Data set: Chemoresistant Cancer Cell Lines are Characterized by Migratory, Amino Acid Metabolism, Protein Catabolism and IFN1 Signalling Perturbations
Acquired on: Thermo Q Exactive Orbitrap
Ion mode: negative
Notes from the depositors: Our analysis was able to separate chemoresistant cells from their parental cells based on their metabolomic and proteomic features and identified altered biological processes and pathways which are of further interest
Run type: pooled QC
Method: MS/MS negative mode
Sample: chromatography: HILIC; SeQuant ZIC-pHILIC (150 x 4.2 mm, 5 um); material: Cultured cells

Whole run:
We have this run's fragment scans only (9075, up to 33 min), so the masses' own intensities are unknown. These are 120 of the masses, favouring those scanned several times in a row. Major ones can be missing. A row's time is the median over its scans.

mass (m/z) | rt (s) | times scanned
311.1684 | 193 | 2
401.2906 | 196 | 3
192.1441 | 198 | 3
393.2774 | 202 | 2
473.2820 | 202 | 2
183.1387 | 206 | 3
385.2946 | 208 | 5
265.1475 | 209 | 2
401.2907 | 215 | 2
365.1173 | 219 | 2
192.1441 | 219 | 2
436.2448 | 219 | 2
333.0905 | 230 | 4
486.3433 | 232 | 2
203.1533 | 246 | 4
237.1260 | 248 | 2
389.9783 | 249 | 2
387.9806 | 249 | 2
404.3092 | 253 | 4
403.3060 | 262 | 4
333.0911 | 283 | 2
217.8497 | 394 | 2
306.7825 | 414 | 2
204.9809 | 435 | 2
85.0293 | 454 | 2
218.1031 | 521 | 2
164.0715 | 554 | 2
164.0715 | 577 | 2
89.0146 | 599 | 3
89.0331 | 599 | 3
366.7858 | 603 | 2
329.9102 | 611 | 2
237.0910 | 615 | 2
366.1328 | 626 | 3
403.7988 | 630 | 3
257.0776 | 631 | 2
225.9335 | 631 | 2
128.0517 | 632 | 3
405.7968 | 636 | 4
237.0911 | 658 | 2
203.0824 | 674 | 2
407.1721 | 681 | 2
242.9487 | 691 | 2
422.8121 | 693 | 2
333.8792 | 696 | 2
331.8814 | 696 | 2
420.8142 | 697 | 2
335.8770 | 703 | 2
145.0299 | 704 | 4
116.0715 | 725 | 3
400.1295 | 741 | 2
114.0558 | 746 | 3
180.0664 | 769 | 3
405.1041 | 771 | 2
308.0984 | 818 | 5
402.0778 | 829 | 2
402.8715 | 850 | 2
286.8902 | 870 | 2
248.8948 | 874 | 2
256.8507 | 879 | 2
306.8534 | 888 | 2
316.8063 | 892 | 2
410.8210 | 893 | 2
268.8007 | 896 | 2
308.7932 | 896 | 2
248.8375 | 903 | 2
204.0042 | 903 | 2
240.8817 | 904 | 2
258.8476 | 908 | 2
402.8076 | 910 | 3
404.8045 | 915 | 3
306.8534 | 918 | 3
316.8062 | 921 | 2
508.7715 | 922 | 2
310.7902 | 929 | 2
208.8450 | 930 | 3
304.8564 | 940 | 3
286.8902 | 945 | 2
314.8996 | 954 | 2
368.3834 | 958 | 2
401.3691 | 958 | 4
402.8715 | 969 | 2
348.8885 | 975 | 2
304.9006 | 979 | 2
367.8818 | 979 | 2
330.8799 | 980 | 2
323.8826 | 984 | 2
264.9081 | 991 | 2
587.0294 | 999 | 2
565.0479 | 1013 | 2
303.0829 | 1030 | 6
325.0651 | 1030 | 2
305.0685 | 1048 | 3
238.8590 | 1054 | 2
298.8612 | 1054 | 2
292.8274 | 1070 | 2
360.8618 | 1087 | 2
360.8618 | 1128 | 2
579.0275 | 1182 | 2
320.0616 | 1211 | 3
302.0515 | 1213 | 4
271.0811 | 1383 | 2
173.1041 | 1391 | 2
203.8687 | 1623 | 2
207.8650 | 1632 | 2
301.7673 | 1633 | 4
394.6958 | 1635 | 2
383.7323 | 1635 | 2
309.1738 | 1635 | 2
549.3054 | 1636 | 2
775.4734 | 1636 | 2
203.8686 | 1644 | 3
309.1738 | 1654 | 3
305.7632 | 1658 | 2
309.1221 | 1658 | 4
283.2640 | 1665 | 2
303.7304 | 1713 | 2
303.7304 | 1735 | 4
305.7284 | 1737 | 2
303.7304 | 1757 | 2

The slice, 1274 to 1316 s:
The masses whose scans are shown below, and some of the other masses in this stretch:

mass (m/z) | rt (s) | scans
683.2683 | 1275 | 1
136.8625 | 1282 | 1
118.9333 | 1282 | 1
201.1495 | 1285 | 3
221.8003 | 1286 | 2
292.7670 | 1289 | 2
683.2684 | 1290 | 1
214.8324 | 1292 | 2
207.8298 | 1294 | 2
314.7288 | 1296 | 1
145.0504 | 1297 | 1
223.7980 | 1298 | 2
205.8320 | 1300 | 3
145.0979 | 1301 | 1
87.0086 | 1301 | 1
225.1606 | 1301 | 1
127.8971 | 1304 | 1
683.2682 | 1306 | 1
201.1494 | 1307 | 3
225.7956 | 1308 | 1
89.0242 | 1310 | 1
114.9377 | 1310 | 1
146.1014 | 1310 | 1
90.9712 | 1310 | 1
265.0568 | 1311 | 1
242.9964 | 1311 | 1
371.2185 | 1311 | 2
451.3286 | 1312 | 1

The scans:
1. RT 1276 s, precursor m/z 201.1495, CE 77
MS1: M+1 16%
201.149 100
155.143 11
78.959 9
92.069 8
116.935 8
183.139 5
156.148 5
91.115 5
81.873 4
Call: The ion is C11H21O3-.

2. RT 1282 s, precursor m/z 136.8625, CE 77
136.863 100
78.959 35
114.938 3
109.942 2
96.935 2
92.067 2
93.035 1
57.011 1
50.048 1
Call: Reads as inorganic or metal-containing ion.

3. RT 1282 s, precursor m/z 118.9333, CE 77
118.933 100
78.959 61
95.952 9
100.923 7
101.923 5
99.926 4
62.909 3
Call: Reads as inorganic or metal-containing ion. The spectrum may be mixed.

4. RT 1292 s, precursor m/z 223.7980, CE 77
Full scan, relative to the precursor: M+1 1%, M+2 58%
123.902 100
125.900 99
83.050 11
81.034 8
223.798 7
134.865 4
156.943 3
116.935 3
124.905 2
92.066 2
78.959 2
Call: No confident formula. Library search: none.

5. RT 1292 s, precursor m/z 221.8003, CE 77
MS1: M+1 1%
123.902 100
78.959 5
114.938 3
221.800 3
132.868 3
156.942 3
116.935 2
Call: Reads as inorganic or metal-containing ion.

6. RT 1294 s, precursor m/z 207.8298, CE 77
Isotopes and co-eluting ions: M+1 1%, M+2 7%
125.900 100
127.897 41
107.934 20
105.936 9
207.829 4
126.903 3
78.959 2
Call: Reads as inorganic or metal-containing ion.

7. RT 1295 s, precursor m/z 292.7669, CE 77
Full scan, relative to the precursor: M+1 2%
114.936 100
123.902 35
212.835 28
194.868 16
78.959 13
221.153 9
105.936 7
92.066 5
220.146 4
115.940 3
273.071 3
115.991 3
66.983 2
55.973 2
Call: Reads as inorganic or metal-containing ion.

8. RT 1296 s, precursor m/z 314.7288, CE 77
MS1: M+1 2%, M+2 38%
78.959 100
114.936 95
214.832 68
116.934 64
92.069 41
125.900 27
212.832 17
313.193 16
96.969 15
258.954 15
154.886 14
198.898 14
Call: Reads as inorganic or metal-containing ion.

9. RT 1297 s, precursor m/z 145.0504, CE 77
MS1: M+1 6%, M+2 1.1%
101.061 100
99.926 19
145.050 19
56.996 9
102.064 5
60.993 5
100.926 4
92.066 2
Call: The ion is C6H9O4-.
Annotated peaks: m/z 60.993 CHO3-; m/z 101.061 C5H9O2-; m/z 145.050 precursor

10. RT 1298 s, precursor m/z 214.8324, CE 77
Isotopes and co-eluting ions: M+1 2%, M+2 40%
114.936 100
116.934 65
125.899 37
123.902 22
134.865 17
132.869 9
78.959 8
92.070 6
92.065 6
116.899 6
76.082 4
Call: Reads as inorganic or metal-containing ion.

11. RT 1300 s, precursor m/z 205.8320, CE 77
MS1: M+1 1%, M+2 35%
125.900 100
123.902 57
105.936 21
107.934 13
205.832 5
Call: Reads as inorganic or metal-containing ion.

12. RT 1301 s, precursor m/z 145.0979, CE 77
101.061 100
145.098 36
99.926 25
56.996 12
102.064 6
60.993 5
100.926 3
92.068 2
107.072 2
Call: C6H13N2O2-; most likely C6H14N2O2 as [M-H]-. No structure assigned.
Annotated peaks: m/z 101.061 C5H9O2-; m/z 145.098 precursor

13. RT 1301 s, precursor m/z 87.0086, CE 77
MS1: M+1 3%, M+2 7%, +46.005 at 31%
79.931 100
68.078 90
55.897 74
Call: Best ion formula, uncertain: C3H3O3-. Some main peaks are unassigned, so the spectrum may be mixed.

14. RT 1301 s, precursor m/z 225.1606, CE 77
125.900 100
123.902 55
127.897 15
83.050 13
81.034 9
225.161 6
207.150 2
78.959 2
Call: No confident formula. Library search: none. The spectrum may be mixed.

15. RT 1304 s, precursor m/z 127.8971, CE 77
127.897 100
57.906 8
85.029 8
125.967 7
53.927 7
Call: Reads as inorganic or metal-containing ion.

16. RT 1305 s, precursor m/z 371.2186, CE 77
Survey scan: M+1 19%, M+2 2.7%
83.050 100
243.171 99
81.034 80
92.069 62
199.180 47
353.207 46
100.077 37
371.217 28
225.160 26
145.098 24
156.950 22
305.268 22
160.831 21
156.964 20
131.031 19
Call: Tentatively O=C(O)CCCCC(=O)NCCCCCCNC(=O)CCCCC(=O)O or a related isomer (C18H32N2O6, [M-H]-).
Annotated peaks: m/z 81.034 C5H5O-; m/z 83.050 C5H7O-; m/z 100.077 C5H10NO-; m/z 145.098 C6H13N2O2-; m/z 199.180 C11H23N2O-; m/z 225.160 C12H21N2O2-; m/z 243.171 C12H23N2O3-; m/z 353.207 C18H29N2O5-; m/z 371.217 precursor
Possible structures for C18H32N2O6 [M-H]- (probability): O=C(O)CCCCC(=O)NCCCCCCNC(=O)CCCCC(=O)O: 0.45; none of these: 0.55

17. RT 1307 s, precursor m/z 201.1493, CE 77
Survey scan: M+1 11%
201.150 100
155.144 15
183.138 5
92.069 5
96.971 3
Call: The ion is C11H21O3-.
Annotated peaks: m/z 155.144 C10H19O-; m/z 183.138 C11H19O2-; m/z 201.150 precursor

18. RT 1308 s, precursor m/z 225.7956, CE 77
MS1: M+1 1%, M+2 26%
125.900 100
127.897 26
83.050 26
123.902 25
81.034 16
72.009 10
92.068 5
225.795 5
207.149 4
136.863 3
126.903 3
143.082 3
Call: No confident formula. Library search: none.

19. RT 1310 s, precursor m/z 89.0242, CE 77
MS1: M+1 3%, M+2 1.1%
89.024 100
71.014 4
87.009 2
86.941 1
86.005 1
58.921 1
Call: Tentatively Dihydroxyacetone, O=C(CO)CO or a related isomer (C3H6O3, [M-H]-).

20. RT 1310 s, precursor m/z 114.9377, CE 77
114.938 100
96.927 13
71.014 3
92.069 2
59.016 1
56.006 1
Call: Mass differences fit H2O to 96.927. No confident formula. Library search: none. The spectrum may be mixed.

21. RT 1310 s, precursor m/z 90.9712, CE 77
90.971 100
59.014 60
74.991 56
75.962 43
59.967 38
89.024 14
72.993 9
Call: No confident formula. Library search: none.

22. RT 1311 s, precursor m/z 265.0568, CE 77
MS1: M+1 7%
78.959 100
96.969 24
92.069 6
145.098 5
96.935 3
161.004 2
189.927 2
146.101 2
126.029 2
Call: Reads as inorganic or metal-containing ion.

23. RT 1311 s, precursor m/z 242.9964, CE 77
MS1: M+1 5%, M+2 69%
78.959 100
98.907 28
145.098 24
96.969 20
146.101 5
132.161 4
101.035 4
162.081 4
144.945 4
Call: Reads as inorganic or metal-containing ion.

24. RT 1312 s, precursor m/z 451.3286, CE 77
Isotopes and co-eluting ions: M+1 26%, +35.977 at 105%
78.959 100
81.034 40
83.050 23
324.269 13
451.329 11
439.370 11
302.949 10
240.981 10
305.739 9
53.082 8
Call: No confident formula. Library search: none.

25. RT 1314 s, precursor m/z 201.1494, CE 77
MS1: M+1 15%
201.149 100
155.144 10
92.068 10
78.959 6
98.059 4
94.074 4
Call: Best ion formula, uncertain: C11H21O3-.

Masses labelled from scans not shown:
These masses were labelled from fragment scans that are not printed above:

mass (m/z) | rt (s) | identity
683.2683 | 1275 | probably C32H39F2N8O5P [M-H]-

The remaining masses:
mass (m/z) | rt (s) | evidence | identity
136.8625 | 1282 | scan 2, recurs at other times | probably an inorganic or metal-containing ion (perhaps background, or a peak's tail)
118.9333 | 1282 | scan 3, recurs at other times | probably an inorganic or metal-containing ion (perhaps background, or a peak's tail)
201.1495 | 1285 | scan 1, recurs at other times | probably C11H21O3- (perhaps background, or a peak's tail)
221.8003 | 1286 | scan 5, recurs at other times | probably an inorganic or metal-containing ion (perhaps background, or a peak's tail)
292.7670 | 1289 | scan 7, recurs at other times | probably an inorganic or metal-containing ion (perhaps background, or a peak's tail)
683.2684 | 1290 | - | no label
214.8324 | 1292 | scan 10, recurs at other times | probably an inorganic or metal-containing ion (perhaps background, or a peak's tail)
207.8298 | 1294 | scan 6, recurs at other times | probably an inorganic or metal-containing ion (perhaps background, or a peak's tail)
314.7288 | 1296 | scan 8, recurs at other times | probably an inorganic or metal-containing ion (perhaps background, or a peak's tail)
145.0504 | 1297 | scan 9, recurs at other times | C6H9O4- (perhaps background, or a peak's tail)
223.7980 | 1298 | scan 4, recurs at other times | no label (perhaps background, or a peak's tail)
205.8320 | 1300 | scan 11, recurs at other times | probably an inorganic or metal-containing ion (perhaps background, or a peak's tail)
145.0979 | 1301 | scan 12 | probably C6H14N2O2 [M-H]-
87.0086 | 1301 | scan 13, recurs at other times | tentatively C3H3O3- (the spectrum may be mixed) (perhaps background, or a peak's tail)
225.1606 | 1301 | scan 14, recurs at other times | no label (perhaps background, or a peak's tail)
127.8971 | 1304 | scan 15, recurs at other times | probably an inorganic or metal-containing ion (perhaps background, or a peak's tail)
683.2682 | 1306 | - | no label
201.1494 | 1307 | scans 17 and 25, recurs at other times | C11H21O3- (perhaps background, or a peak's tail)
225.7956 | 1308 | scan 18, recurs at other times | no label (perhaps background, or a peak's tail)
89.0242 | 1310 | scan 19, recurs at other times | tentatively Dihydroxyacetone or an isomer, C3H6O3 [M-H]- (perhaps background, or a peak's tail)
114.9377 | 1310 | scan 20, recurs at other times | no label (perhaps background, or a peak's tail)
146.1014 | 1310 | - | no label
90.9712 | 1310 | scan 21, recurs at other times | no label (perhaps background, or a peak's tail)
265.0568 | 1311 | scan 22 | probably an inorganic or metal-containing ion
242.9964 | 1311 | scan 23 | probably an inorganic or metal-containing ion
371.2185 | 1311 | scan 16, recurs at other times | tentatively O=C(O)CCCCC(=O)NCCCCCCNC(=O)CCCCC(=O)O or an isomer, C18H32N2O6 [M-H]-, usually a lab contaminant (perhaps background, or a peak's tail)
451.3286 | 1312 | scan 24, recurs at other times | no label (perhaps background, or a peak's tail)